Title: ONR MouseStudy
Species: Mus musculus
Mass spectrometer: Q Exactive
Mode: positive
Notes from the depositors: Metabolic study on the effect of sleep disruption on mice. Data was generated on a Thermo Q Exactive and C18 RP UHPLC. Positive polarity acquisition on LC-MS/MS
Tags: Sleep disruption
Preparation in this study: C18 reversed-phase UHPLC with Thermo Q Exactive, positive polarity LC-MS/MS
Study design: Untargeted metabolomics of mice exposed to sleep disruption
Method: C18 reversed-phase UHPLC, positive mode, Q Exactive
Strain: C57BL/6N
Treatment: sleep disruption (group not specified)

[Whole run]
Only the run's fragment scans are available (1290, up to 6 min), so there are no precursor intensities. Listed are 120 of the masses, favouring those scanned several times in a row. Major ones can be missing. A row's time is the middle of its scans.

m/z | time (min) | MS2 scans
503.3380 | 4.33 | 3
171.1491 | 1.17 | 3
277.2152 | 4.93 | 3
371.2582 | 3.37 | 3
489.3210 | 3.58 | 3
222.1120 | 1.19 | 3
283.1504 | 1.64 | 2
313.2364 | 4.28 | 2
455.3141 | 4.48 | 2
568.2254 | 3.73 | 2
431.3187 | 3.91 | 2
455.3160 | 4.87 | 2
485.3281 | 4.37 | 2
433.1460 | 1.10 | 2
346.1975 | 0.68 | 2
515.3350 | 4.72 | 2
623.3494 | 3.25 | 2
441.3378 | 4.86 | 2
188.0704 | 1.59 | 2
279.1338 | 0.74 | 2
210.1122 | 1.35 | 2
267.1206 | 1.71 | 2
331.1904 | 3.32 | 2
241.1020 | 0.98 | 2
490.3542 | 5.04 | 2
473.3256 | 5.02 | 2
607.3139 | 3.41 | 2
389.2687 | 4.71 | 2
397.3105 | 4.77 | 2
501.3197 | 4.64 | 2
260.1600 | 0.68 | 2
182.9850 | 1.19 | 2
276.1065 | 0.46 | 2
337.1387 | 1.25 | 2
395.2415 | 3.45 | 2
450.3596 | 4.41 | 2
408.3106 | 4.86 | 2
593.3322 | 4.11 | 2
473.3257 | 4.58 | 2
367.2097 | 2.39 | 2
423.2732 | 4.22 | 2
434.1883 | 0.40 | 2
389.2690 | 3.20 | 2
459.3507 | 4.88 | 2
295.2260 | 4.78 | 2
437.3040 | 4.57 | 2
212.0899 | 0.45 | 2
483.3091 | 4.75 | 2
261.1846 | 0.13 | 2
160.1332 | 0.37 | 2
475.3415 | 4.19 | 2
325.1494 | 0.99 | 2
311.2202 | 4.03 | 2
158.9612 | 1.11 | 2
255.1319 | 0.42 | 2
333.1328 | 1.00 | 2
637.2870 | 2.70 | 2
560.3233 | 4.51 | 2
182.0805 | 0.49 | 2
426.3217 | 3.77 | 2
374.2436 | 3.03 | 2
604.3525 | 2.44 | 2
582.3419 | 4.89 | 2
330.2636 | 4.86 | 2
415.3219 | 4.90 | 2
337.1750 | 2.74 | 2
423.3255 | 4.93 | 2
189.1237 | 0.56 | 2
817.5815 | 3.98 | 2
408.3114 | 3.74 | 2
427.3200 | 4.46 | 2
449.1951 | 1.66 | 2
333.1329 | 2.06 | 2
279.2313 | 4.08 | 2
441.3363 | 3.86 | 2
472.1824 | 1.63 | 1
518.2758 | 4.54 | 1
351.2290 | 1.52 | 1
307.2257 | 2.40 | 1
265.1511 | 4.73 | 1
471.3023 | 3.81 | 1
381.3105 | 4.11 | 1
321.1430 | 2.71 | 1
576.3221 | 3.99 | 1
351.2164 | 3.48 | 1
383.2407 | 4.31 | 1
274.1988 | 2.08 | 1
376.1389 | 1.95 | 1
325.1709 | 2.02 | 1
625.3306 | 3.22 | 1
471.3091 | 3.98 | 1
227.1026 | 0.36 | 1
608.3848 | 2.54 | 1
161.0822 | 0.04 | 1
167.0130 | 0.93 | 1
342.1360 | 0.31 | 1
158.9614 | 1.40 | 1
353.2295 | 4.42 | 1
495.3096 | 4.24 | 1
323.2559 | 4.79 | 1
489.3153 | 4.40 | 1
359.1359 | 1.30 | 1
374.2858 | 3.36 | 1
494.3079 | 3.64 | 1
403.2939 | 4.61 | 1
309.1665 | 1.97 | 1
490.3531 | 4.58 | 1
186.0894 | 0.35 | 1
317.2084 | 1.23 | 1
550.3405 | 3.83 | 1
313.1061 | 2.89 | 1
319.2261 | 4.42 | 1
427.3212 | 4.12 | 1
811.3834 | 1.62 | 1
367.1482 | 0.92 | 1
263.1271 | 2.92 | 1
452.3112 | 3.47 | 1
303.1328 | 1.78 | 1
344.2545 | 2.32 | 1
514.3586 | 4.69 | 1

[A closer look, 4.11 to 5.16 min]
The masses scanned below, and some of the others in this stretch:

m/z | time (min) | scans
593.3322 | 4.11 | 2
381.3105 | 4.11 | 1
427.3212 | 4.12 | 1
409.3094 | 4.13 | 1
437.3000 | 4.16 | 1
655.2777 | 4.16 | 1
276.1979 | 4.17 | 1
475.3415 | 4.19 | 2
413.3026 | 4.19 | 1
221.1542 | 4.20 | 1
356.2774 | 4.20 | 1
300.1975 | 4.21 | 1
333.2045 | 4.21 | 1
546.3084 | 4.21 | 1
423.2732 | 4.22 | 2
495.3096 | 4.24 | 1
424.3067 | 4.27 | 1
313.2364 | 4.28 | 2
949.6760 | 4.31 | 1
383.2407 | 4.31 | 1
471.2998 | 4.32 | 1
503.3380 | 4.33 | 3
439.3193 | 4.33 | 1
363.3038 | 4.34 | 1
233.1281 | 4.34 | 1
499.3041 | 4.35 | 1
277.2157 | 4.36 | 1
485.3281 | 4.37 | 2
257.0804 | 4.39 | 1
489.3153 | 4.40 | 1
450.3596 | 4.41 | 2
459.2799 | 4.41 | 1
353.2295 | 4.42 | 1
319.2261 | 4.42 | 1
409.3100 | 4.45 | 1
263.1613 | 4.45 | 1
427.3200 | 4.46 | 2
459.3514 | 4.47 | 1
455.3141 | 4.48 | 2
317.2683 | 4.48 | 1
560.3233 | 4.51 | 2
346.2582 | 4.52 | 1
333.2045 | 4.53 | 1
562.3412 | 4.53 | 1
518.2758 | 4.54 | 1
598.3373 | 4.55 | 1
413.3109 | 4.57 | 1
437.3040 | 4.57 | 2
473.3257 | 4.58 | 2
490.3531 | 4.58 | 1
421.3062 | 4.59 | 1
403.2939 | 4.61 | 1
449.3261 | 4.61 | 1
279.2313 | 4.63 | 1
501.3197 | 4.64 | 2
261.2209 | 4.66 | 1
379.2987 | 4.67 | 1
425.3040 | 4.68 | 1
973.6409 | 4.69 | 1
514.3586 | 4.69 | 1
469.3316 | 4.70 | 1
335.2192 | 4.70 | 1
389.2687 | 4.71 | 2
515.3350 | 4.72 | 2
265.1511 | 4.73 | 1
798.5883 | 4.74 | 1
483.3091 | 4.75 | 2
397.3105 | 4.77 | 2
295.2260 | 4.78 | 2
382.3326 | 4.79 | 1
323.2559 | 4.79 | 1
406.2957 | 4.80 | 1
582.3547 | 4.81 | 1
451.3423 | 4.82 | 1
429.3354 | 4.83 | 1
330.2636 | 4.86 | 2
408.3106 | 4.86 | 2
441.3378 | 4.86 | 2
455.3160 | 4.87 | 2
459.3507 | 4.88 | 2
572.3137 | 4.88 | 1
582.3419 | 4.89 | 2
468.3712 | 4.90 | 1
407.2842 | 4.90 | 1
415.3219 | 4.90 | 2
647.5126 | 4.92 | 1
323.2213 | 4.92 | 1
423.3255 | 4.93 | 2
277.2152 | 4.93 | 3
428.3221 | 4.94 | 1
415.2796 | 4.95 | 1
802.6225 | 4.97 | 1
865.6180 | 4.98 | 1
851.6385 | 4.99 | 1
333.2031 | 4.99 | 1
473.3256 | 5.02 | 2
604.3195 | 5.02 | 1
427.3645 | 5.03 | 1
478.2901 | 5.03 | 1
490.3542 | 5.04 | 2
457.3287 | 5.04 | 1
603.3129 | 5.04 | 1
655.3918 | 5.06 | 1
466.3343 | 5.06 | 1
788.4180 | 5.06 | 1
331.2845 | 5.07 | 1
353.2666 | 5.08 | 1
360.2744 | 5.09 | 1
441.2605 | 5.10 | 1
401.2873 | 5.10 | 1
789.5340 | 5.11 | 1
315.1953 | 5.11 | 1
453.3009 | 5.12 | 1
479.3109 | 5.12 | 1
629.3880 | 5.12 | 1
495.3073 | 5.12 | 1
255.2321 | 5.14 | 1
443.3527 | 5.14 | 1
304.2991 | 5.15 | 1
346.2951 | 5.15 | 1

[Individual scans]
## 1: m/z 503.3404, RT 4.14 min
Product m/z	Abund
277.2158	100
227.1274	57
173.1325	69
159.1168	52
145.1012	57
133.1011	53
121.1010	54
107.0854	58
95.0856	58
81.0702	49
By mass alone: 173.1325 C13H17+, 159.1168 C12H15+, 145.1012 C11H13+, 133.1011 C10H13+, 121.1010 C9H13+, 107.0854 C8H11+, 95.0856 C7H11+, 81.0702 C6H9+. Ranked ion formulas (unconfirmed): C27H51O6S+, score 0.27. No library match.

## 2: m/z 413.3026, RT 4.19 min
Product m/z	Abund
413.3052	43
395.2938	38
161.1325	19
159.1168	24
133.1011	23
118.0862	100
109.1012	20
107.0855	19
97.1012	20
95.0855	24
The ion is C27H41O3+. (p = 0.92).
Ranked candidates for C27H40O3 [M+H]+:
  Calcipotriol, C=C1C(=CC=C2CCCC3(C)C2CCC3C(C)C=CC(O)C2CC2)CC(O)CC1O: 10%
  none of these: 90%
Annotated peaks:
  95.0855: C7H11+
  97.1012: C7H13+
  107.0855: C8H11+
  109.1012: C8H13+
  133.1011: C10H13+
  159.1168: C12H15+
  161.1325: C12H17+
  395.2938: C27H39O2+ (H2O lost)
  413.3052: C27H41O3+ (precursor)

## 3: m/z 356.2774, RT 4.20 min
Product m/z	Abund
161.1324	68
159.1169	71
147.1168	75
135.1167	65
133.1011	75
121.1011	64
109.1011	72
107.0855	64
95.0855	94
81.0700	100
Tentative composition C20H38NO4+. (p = 0.70).
Annotated peaks:
  81.0700: C6H9+
  95.0855: C7H11+
  107.0855: C8H11+
  109.1011: C8H13+
  121.1011: C9H13+
  133.1011: C10H13+
  135.1167: C10H15+
  147.1168: C11H15+
  159.1169: C12H15+
  161.1324: C12H17+

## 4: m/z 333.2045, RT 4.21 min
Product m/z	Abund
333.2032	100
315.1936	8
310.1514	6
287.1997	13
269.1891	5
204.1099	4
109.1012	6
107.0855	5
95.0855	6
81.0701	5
Mass differences fit H2O to 315.1936, CH2O2 to 287.1997, CH2O2 + H2O to 269.1891. By mass alone: 109.1012 C8H13+, 107.0855 C8H11+, 95.0855 C7H11+, 81.0701 C6H9+. No confident formula. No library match.

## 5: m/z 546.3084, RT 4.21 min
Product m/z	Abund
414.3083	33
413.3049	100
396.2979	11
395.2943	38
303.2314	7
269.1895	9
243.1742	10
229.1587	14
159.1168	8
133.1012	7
Tentative composition C27H48NO8S+.

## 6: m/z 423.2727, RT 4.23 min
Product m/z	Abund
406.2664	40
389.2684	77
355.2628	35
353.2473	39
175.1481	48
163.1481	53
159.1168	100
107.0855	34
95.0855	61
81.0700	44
Ion C24H39O6+, likely [M+H]+ of C24H38O6; structure open. A better scan would help confirm this. (p = 0.88).
Annotated peaks:
  81.0700: C6H9+
  95.0855: C7H11+
  107.0855: C8H11+
  159.1168: C12H15+
  163.1481: C12H19+
  175.1481: C13H19+

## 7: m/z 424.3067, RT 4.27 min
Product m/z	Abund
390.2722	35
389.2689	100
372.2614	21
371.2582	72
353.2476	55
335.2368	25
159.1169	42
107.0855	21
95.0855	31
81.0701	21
[M+NH4]+ of C24H38O5; probably CC(CCC(=O)O)C1CCC2C3C(=O)C(O)C4CC(O)CCC4(C)C3CCC12C or a near isomer. (p = 0.72). Class: Steroids and steroid derivatives.
Ranked candidates for C24H38O5 [M+NH4]+:
  CC(CCC(=O)O)C1CCC2C3C(=O)C(O)C4CC(O)CCC4(C)C3CCC12C: 14%
  none of these: 86%
Annotated peaks:
  81.0701: C6H9+
  95.0855: C7H11+
  107.0855: C8H11+
  159.1169: C12H15+
  335.2368: C24H31O+
  353.2476: C24H33O2+
  371.2582: C24H35O3+ (2 H2O + NH3 lost)
  389.2689: C24H37O4+ (H2O + NH3 lost)

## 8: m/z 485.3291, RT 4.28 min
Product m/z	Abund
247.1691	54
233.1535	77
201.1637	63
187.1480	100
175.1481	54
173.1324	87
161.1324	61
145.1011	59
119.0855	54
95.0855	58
Ion C30H45O5+, likely [M+H]+ of C30H44O5; structure open. (p = 0.85).
Annotated peaks:
  95.0855: C7H11+
  119.0855: C9H11+
  145.1011: C11H13+
  161.1324: C12H17+
  173.1324: C13H17+
  175.1481: C13H19+
  187.1480: C14H19+
  201.1637: C15H21+
  233.1535: C15H21O2+
  247.1691: C16H23O2+

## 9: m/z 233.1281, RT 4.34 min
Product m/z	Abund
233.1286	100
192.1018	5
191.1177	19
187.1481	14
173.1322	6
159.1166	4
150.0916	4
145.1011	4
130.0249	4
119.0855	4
Tentative composition C13H17N2O2+. (p = 0.73).
Annotated peaks:
  119.0855: C9H11+
  145.1011: C11H13+ (C2H4N2O2 lost)
  150.0916: C9H12NO+ (C4H5NO lost)
  159.1166: C12H15+ (CH2N2O2 lost)
  191.1177: C11H15N2O+ (C2H2O lost)
  192.1018: C11H14NO2+ (C2H3N lost)
  233.1286: C13H17N2O2+ (precursor)

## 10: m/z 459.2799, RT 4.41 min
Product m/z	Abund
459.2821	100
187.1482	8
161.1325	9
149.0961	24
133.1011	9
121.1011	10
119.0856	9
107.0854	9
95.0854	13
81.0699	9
Ranked ion formulas (unconfirmed): C20H43O11+, score 0.84. Top candidate: [M+H]+ of C20H42O11. Assuming C20H43O11+: peaks explained: 187.1482 C14H19+, 161.1325 C12H17+, 149.0961 C10H13O+, 133.1011 C10H13+, 121.1011 C9H13+, 119.0856 C9H11+, 107.0854 C8H11+, 95.0854 C7H11+, 81.0699 C6H9+. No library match.

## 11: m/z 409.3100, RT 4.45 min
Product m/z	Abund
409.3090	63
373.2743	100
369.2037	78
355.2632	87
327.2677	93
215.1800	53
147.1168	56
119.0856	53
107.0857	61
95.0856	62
The ion is C28H41O2+. A better scan would help confirm this. (p = 0.96).
Annotated peaks:
  95.0856: C7H11+
  107.0857: C8H11+
  119.0856: C9H11+
  147.1168: C11H15+
  215.1800: C16H23+
  327.2677: C23H35O+ (C5H6O lost)
  355.2632: C24H35O2+ (C4H6 lost)
  409.3090: C28H41O2+ (precursor)

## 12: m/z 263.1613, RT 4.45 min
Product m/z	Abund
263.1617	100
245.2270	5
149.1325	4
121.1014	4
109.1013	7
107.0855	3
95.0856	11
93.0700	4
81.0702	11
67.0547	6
Tentative composition C14H24NaO3+. (p = 0.72).
Annotated peaks:
  67.0547: C5H7+
  81.0702: C6H9+
  93.0700: C7H9+
  95.0856: C7H11+
  107.0855: C8H11+
  109.1013: C8H13+
  121.1014: C9H13+
  149.1325: C11H17+
  263.1617: C14H24NaO3+ (precursor)

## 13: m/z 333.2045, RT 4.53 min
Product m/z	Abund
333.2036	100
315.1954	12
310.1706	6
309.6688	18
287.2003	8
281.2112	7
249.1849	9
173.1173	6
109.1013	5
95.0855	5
Mass differences fit CH2O2 to 287.2003. By mass alone: 173.1173 C9H17O3+, 109.1013 C8H13+, 95.0855 C7H11+. No confident formula. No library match.

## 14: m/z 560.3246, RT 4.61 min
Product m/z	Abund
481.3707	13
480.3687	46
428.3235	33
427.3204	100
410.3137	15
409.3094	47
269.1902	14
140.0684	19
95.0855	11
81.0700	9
Tentative composition C28H50NO8S+.

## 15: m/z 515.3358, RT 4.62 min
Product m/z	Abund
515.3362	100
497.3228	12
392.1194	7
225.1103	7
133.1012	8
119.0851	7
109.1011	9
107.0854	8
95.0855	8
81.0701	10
By mass alone: 133.1012 C10H13+, 119.0851 C9H11+, 109.1011 C8H13+, 107.0854 C8H11+, 95.0855 C7H11+, 81.0701 C6H9+. No confident formula. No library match.

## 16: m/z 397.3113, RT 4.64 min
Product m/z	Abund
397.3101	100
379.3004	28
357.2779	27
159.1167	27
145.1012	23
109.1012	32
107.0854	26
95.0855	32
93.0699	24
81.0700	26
The ion is C27H41O2+. A better scan would help confirm this. (p = 0.95).
Annotated peaks:
  81.0700: C6H9+
  93.0699: C7H9+
  95.0855: C7H11+
  107.0854: C8H11+
  109.1012: C8H13+
  145.1012: C11H13+
  159.1167: C12H15+
  357.2779: C24H37O2+ (C3H4 lost)
  379.3004: C27H39O+ (H2O lost)
  397.3101: C27H41O2+ (precursor)

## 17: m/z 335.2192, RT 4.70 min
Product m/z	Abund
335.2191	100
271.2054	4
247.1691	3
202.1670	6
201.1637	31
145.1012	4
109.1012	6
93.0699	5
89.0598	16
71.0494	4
By mass alone: 109.1012 C8H13+, 93.0699 C7H9+, 89.0598 C4H9O2+, 71.0494 C4H7O+. Commonly read as 89.0598 (polyethylene glycol unit), though other structures fit. Ranked ion formulas (unconfirmed): C18H32NaO4+, score 0.13. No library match.

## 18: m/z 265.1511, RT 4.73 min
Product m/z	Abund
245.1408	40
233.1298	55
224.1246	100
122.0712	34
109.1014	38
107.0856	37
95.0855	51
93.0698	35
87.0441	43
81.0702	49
By mass alone: 109.1014 C8H13+, 107.0856 C8H11+, 95.0855 C7H11+, 93.0698 C7H9+, 87.0441 C4H7O2+, 81.0702 C6H9+. No confident formula. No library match.

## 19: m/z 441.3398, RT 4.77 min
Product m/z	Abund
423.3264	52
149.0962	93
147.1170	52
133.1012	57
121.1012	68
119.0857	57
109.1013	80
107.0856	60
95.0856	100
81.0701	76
Ranked ion formulas (unconfirmed): C26H49O3S+, score 0.52. Assuming C26H49O3S+: assigned ions: 149.0962 C10H13O+, 147.1170 C11H15+, 133.1012 C10H13+, 121.1012 C9H13+, 119.0857 C9H11+, 109.1013 C8H13+, 107.0856 C8H11+, 95.0856 C7H11+, 81.0701 C6H9+. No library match.

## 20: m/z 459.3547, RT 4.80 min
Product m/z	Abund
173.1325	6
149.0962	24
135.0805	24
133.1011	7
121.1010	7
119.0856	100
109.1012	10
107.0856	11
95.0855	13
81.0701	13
By mass alone: 173.1325 C13H17+, 149.0962 C10H13O+, 135.0805 C9H11O+, 133.1011 C10H13+, 121.1010 C9H13+, 119.0856 C9H11+, 109.1012 C8H13+, 107.0856 C8H11+, 95.0855 C7H11+, 81.0701 C6H9+. Ranked ion formulas (unconfirmed): C23H47N4O5+, score 0.30. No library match.

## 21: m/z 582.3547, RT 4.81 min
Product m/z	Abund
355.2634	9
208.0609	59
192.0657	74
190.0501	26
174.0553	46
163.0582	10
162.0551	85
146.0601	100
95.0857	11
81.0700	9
By mass alone: 95.0857 C7H11+, 81.0700 C6H9+. No confident formula. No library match.

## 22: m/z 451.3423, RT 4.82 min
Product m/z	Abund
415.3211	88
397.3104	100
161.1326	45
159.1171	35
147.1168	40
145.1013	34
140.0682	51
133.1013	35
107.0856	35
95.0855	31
[M+H]+ of C27H46O5; a weak lead is trihydroxycholestanoic acid, CC(CCCC(C)C1CCC2C3C(O)CC4CC(O)CCC4(C)C3CC(O)C12C)C(=O)O or something close to it. (p = 0.59). Class: Steroids and steroid derivatives.
Annotated peaks:
  95.0855: C7H11+
  107.0856: C8H11+
  133.1013: C10H13+
  145.1013: C11H13+
  147.1168: C11H15+
  159.1171: C12H15+
  161.1326: C12H17+
  397.3104: C27H41O2+ (3 H2O lost)
  415.3211: C27H43O3+ (2 H2O lost)

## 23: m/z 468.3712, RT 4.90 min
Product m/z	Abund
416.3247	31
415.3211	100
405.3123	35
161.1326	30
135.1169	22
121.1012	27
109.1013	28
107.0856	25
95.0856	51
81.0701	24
Ion C27H50NO5+, likely [M+NH4]+ of C27H46O5; structure open. (p = 0.85). Class: Steroids and steroid derivatives.
Annotated peaks:
  81.0701: C6H9+
  95.0856: C7H11+
  107.0856: C8H11+
  109.1013: C8H13+
  121.1012: C9H13+
  135.1169: C10H15+
  161.1326: C12H17+
  415.3211: C27H43O3+ (2 H2O + NH3 lost)

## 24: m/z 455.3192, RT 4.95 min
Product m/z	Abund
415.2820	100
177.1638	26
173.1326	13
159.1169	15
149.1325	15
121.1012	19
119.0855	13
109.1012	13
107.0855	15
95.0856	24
By mass alone: 173.1326 C13H17+, 159.1169 C12H15+, 149.1325 C11H17+, 121.1012 C9H13+, 119.0855 C9H11+, 109.1012 C8H13+, 107.0855 C8H11+, 95.0856 C7H11+. No confident formula. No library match.

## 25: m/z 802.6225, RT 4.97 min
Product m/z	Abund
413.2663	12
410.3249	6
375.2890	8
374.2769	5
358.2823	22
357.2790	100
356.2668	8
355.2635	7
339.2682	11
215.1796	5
Tentative composition C48H84NO8+. This ion alone may not settle the call. (p = 0.79).
Annotated peaks:
  215.1796: C16H23+
  339.2682: C24H35O+
  355.2635: C24H35O2+
  357.2790: C24H37O2+
  375.2890: C24H39O3+
  410.3249: C24H44NO4+

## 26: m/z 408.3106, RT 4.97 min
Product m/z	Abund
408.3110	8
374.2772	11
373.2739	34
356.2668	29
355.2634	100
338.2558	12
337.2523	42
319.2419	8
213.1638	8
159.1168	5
[M+NH4]+ of C24H38O4; a weak lead is 7alpha-hydroxy-3-oxo-5beta-cholan-24-oate, CC(CCC(=O)O)C1CCC2C3C(O)CC4CC(=O)CCC4(C)C3CCC12C or something close to it. (p = 0.68). Class: Steroids and steroid derivatives.
Ranked candidates for C24H38O4 [M+NH4]+:
  7alpha-hydroxy-3-oxo-5beta-cholan-24-oate, CC(CCC(=O)O)C1CCC2C3C(O)CC4CC(=O)CCC4(C)C3CCC12C: 41%
  12alpha-hydroxy-3-oxo-5beta-cholan-24-oate, CC(CCC(=O)O)C1CCC2C3CCC4CC(=O)CCC4(C)C3CC(O)C12C: 24%
  3beta-Hydroxy-11-oxo-5beta-cholan-24-oic Acid, CC(CCC(=O)O)C1CCC2C3CCC4CC(O)CCC4(C)C3C(=O)CC12C: 6%
  CC(CCC(=O)O)C1CCC2C3CC(=O)C4CC(O)CCC4(C)C3CCC12C: 5%
  none of these: 24%
Annotated peaks:
  159.1168: C12H15+
  213.1638: C16H21+
  319.2419: C24H31+
  337.2523: C24H33O+
  355.2634: C24H35O2+ (2 H2O + NH3 lost)
  373.2739: C24H37O3+ (H2O + NH3 lost)
  408.3110: C24H42NO4+ (precursor)

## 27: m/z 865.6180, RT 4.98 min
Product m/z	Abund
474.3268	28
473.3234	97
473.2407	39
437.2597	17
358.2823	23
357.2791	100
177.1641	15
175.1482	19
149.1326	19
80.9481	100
By mass alone: 149.1326 C11H17+. No confident formula. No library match.

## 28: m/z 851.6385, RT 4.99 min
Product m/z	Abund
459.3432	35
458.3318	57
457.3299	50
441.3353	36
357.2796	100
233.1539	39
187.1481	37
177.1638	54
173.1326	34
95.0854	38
By mass alone: 173.1326 C13H17+, 95.0854 C7H11+. No confident formula. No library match.

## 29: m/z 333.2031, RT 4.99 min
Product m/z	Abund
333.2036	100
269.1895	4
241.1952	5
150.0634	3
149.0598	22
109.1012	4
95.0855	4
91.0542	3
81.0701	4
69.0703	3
Ion C18H30NaO4+, likely [M+Na]+ of C18H30O4; structure open. (p = 0.73).
Annotated peaks:
  69.0703: C5H9+
  81.0701: C6H9+
  91.0542: C7H7+
  95.0855: C7H11+
  109.1012: C8H13+
  149.0598: C9H9O2+
  241.1952: C18H25+
  333.2036: C18H30NaO4+ (precursor)

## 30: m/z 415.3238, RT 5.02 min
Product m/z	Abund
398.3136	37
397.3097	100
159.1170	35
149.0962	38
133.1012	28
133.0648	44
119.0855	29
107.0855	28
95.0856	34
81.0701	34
Appears at about the same time as scan 22, and together they fit one molecule, C27H46O5, as [M+H]+ there and [M+H-2H2O]+ here. From this scan alone: Tentative composition C23H44NO5+. What was isolated is the M+1 isotope of that ion. (p = 0.74)

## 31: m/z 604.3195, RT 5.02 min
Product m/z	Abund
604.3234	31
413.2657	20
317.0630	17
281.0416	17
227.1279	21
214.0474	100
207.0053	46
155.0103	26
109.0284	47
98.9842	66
By mass alone: 109.0284 C6H5O2+. No confident formula. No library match.

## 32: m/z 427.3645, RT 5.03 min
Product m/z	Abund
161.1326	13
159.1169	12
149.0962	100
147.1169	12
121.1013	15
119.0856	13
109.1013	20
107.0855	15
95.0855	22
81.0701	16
By mass alone: 161.1326 C12H17+, 159.1169 C12H15+, 149.0962 C10H13O+, 147.1169 C11H15+, 121.1013 C9H13+, 119.0856 C9H11+, 109.1013 C8H13+, 107.0855 C8H11+, 95.0855 C7H11+, 81.0701 C6H9+. Ranked ion formulas (unconfirmed): C23H47N4O3+, score 0.29. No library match. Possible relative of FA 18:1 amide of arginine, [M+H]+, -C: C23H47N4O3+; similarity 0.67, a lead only.

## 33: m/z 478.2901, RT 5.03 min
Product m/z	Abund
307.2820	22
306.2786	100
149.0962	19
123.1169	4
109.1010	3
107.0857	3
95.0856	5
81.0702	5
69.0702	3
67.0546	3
Ion C23H45NO7P+, likely [M+H]+ of C23H44NO7P; structure open. (p = 0.90). Class: Glycerophospholipids.
Ranked candidates for C23H44NO7P [M+H]+:
  GP-NAE 18:2, CCCCCC=CCC=CCCCCCCCC(=O)NCCOP(=O)(O)OCC(O)CO: 48%
  CCCCCC=CCC=CCCCCCCCC(=O)C(CN)OP(=O)(O)OCC(O)CO: 5%
  none of these: 47%
Annotated peaks:
  81.0702: C6H9+
  95.0856: C7H11+
  123.1169: C9H15+
  149.0962: C10H13O+
  306.2786: C20H36NO+

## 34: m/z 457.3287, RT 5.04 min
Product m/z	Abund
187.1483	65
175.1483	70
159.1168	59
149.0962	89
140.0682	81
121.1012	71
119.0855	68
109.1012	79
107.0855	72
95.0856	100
By mass alone: 159.1168 C12H15+, 149.0962 C10H13O+, 121.1012 C9H13+, 119.0855 C9H11+, 109.1012 C8H13+, 107.0855 C8H11+, 95.0856 C7H11+. No confident formula. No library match.

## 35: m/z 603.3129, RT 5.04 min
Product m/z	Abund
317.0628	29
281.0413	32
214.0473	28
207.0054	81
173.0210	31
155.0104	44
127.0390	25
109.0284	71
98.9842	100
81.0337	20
Tentative composition C26H52O13P+. (p = 0.54).
Annotated peaks:
  81.0337: C5H5O+
  98.9842: H4O4P+
  109.0284: C6H5O2+
  127.0390: C6H7O3+
  155.0104: C3H8O5P+
  173.0210: C3H10O6P+
  207.0054: C6H8O6P+
  214.0473: C9H10O6+•
  281.0413: C9H14O8P+
  317.0628: C9H18O10P+

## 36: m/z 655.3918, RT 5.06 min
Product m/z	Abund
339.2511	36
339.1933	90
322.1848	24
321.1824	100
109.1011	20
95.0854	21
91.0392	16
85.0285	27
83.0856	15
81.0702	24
By mass alone: 109.1011 C8H13+, 95.0854 C7H11+, 91.0392 C3H7O3+, 85.0285 C4H5O2+, 83.0856 C6H11+, 81.0702 C6H9+. No confident formula. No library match.

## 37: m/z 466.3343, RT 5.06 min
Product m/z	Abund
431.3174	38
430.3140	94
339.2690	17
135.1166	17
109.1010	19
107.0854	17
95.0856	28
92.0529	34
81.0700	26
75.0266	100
Ion C27H48NO3S+, likely [M+H]+ of C27H47NO3S; structure open. (p = 0.82). Class: Steroids and steroid derivatives.
Ranked candidates for C27H47NO3S [M+H]+:
  CSCCNC(=O)CCC(C)C1CCC2C3CCC4CC(O)CCC4(C)C3CC(O)C12C: 16%
  CSCCNC(=O)CCC(C)C1CCC2C3C(O)CC4CC(O)CCC4(C)C3CCC12C: 11%
  CSCCNC(=O)CCC(C)C1CCC2C3CC(O)C4CC(O)CCC4(C)C3CCC12C (in silico): 3%
  none of these: 70%
Annotated peaks:
  75.0266: C3H7S+
  81.0700: C6H9+
  92.0529: C3H10NS+
  95.0856: C7H11+
  107.0854: C8H11+
  109.1010: C8H13+
  135.1166: C10H15+
  339.2690: C24H35O+
  430.3140: C27H44NOS+ (2 H2O lost)

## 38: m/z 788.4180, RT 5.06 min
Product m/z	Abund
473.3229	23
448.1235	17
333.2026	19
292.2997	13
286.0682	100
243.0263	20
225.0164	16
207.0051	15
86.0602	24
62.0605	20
By mass alone: 86.0602 C4H8NO+, 62.0605 C2H8NO+. No confident formula. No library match.

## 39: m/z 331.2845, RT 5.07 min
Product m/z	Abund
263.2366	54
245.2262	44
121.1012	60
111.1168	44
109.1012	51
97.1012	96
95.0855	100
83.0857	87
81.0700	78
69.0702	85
Ion C19H39O4+, likely [M+H]+ of C19H38O4; structure open. (p = 1.00).
Ranked candidates for C19H38O4 [M+H]+:
  methyl 9,18-dihydroxyoctadecanoate, COC(=O)CCCCCCCC(O)CCCCCCCCCO: 18%
  methyl 10,18-dihydroxyoctadecanoate, COC(=O)CCCCCCCCC(O)CCCCCCCCO: 16%
  methyl 9,10-dihydroxyoctadecanoate, CCCCCCCCC(O)C(O)CCCCCCCC(=O)OC: 4%
  none of these: 62%
Annotated peaks:
  69.0702: C5H9+
  81.0700: C6H9+
  83.0857: C6H11+
  95.0855: C7H11+
  97.1012: C7H13+
  109.1012: C8H13+
  111.1168: C8H15+
  121.1012: C9H13+
  245.2262: C18H29+
  263.2366: C18H31O+

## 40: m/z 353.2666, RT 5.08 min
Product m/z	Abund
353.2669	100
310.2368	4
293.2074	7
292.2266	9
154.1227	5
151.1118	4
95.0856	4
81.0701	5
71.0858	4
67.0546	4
Appears at about the same time as scan 39, and together they fit one molecule, C19H38O4, as [M+H]+ there and [M+Na]+ here. Without that clue: Tentative composition C21H37O4+. A better scan would help confirm this. (p = 0.81).
Annotated peaks:
  67.0546: C5H7+
  71.0858: C5H11+
  81.0701: C6H9+
  95.0856: C7H11+
  151.1118: C10H15O+
  353.2669: C21H37O4+ (precursor)

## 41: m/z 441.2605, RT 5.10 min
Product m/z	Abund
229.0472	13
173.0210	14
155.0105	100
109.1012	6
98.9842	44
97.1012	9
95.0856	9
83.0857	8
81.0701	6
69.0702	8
Tentatively the lipid LPG O-14:1 (C20H41O8P, [M+H]+). (p = 0.62).
Annotated peaks:
  69.0702: C5H9+
  81.0701: C6H9+
  83.0857: C6H11+
  95.0856: C7H11+
  97.1012: C7H13+
  98.9842: H4O4P+
  109.1012: C8H13+
  155.0105: C3H8O5P+
  173.0210: C3H10O6P+
  229.0472: C6H14O7P+

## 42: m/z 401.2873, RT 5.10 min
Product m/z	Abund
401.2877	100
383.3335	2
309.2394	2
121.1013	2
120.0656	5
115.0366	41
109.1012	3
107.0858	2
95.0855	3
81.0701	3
Tentative composition C20H42NaO6+. (p = 0.73).
Annotated peaks:
  81.0701: C6H9+
  95.0855: C7H11+
  107.0858: C8H11+
  109.1012: C8H13+
  115.0366: C3H8NaO3+
  121.1013: C9H13+
  309.2394: C17H34NaO3+ (C3H8O3 lost)
  401.2877: C20H42NaO6+ (precursor)

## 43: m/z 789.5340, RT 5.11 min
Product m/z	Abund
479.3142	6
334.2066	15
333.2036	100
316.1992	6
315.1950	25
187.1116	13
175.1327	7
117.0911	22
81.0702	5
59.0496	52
By mass alone: 117.0911 C6H13O2+, 81.0702 C6H9+, 59.0496 C3H7O+. No confident formula. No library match.

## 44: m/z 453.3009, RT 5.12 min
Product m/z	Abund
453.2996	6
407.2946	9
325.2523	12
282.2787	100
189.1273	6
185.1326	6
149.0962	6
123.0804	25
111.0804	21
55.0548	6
The ion is C29H41O4+.

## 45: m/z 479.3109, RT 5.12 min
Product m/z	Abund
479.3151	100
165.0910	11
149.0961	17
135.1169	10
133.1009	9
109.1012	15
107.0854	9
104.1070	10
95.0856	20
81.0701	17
Ion C29H44NaO4+, likely [M+Na]+ of C29H44O4; structure open. This ion alone may not settle the call. (p = 0.82).
Annotated peaks:
  81.0701: C6H9+
  95.0856: C7H11+
  107.0854: C8H11+
  109.1012: C8H13+
  133.1009: C10H13+
  135.1169: C10H15+
  149.0961: C10H13O+
  165.0910: C10H13O2+
  479.3151: C29H44NaO4+ (precursor)

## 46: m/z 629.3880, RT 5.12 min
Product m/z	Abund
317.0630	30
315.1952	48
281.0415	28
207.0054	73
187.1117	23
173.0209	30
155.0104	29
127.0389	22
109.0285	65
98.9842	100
By mass alone: 127.0389 C6H7O3+, 109.0285 C6H5O2+. No confident formula. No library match.

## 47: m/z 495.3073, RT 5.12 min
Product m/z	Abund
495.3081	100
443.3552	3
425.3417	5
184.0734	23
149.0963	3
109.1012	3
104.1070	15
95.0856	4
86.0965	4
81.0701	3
By mass alone: 149.0963 C10H13O+, 109.1012 C8H13+, 104.1070 C5H14NO+, 95.0856 C7H11+, 86.0965 C5H12N+, 81.0701 C6H9+. Commonly read as 104.1070 (choline), though other structures fit. Ranked ion formulas (unconfirmed): C26H43N2O7+, score 0.10. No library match.

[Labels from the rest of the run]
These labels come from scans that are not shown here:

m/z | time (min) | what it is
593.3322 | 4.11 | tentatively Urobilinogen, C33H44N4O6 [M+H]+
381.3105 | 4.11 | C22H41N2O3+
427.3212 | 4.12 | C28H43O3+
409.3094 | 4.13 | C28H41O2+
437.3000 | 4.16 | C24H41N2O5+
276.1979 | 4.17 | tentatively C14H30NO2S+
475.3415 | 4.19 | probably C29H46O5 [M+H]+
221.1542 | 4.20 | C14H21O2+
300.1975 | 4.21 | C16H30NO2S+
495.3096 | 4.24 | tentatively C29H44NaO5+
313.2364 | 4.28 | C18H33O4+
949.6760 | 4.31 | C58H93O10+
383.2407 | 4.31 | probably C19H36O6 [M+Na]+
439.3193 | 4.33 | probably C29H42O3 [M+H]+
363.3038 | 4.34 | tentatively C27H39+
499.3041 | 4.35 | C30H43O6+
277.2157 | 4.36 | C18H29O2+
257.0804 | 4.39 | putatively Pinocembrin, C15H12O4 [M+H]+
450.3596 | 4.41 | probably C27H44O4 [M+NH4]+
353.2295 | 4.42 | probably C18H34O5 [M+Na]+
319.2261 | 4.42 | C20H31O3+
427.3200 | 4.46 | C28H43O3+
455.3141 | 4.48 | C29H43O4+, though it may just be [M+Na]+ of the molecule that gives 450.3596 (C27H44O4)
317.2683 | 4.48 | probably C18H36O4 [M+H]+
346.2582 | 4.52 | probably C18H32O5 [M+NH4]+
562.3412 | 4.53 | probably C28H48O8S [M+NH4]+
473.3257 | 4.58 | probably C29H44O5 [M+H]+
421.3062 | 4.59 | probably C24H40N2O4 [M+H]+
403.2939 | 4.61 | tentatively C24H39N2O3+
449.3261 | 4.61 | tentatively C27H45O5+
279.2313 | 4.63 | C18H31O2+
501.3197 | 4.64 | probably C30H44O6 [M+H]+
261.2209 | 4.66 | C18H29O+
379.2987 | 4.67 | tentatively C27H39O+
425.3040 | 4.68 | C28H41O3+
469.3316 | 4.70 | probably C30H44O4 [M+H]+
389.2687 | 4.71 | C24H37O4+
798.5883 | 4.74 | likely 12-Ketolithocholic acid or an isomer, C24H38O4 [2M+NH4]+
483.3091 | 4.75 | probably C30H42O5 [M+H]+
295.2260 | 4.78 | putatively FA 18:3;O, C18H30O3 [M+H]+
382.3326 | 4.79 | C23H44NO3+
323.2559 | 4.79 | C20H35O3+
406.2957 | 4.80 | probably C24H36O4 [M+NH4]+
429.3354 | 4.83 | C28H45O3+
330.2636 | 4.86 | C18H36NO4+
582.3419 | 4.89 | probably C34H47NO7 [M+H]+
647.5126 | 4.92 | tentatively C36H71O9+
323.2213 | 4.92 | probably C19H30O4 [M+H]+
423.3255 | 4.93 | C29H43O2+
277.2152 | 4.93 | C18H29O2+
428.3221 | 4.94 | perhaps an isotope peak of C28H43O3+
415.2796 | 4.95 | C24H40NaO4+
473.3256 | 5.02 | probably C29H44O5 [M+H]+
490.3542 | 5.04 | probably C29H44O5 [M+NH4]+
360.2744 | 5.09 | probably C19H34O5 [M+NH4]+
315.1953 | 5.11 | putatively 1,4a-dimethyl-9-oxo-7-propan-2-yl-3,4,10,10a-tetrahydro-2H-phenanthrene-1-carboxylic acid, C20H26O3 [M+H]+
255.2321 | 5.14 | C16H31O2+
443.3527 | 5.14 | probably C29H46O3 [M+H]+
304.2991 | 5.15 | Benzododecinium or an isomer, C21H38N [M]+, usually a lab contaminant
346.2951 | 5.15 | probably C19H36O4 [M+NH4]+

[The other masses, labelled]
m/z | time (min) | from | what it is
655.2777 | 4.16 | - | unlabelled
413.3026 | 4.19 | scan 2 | C27H41O3+
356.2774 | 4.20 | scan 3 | tentatively C20H38NO4+
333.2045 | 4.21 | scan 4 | unlabelled
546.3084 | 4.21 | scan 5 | tentatively C27H48NO8S+
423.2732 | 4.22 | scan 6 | probably C24H38O6 [M+H]+
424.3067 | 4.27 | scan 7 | likely CC(CCC(=O)O)C1CCC2C3C(=O)C(O)C4CC(O)CCC4(C)C3CCC12C or an isomer, C24H38O5 [M+NH4]+
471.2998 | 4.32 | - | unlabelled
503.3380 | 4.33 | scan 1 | unlabelled
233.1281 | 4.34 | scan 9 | tentatively C13H17N2O2+
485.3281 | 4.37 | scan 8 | probably C30H44O5 [M+H]+
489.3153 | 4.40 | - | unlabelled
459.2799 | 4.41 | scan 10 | unlabelled
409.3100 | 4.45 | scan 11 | probably C28H41O2+
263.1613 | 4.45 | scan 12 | tentatively C14H24NaO3+
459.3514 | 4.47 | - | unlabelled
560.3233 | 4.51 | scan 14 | tentatively C28H50NO8S+
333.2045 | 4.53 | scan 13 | unlabelled
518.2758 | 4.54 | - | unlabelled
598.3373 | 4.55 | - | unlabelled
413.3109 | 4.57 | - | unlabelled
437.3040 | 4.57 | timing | probably [M+H-2H2O]+ of the molecule that gives 473.3257 (C29H44O5)
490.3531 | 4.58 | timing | probably [M+NH4]+ of the molecule that gives 473.3257 (C29H44O5)
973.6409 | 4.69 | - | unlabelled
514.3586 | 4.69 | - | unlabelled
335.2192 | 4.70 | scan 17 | unlabelled
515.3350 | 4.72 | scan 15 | unlabelled
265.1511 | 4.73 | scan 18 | unlabelled
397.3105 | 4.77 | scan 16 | probably C27H41O2+
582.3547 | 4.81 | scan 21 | unlabelled
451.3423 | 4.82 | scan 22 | tentatively trihydroxycholestanoic acid or an isomer, C27H46O5 [M+H]+
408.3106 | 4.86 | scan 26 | tentatively 7alpha-hydroxy-3-oxo-5beta-cholan-24-oate or an isomer, C24H38O4 [M+NH4]+
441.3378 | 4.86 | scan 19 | unlabelled
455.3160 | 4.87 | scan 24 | unlabelled
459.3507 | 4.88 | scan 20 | unlabelled
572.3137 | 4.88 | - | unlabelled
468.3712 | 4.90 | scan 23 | probably C27H46O5 [M+NH4]+
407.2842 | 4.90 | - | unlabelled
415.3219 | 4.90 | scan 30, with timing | probably [M+H-2H2O]+ of the molecule that gives 451.3423 (tentatively trihydroxycholestanoic acid or an isomer)
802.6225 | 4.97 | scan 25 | tentatively C48H84NO8+
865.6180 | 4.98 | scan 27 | unlabelled
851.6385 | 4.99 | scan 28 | unlabelled
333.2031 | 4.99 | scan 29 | probably C18H30O4 [M+Na]+
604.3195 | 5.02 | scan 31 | unlabelled
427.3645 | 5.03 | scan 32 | unlabelled
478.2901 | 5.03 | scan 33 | probably C23H44NO7P [M+H]+
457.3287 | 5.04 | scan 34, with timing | probably [M+H]+ of the molecule that gives 479.3109 (C29H44O4)
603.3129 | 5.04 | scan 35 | tentatively C26H52O13P+
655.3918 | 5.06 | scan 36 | unlabelled
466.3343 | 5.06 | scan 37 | probably C27H47NO3S [M+H]+
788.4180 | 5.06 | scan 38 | unlabelled
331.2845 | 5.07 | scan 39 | probably C19H38O4 [M+H]+
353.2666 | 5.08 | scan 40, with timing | tentatively C21H37O4+, though it may just be [M+Na]+ of the molecule that gives 331.2845 (C19H38O4)
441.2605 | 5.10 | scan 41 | tentatively LPG O-14:1, C20H41O8P [M+H]+
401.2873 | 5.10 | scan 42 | tentatively C20H42NaO6+
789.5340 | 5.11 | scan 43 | unlabelled
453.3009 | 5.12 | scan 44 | probably C29H41O4+
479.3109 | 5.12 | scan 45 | probably C29H44O4 [M+Na]+
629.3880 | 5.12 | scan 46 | unlabelled
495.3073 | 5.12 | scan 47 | unlabelled

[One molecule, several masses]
- At 4.58 min, 3 masses probably come from one molecule, C29H44O5: 473.3257 [M+H]+, 490.3531 [M+NH4]+ and 437.3040 [M+H-2H2O]+.
- At 4.82 min, 2 masses probably come from one molecule, tentatively trihydroxycholestanoic acid or an isomer (C27H46O5): 451.3423 [M+H]+ and 415.3219 [M+H-2H2O]+.
- At 5.12 min, 2 masses probably come from one molecule, C29H44O4: 479.3109 [M+Na]+ and 457.3287 [M+H]+.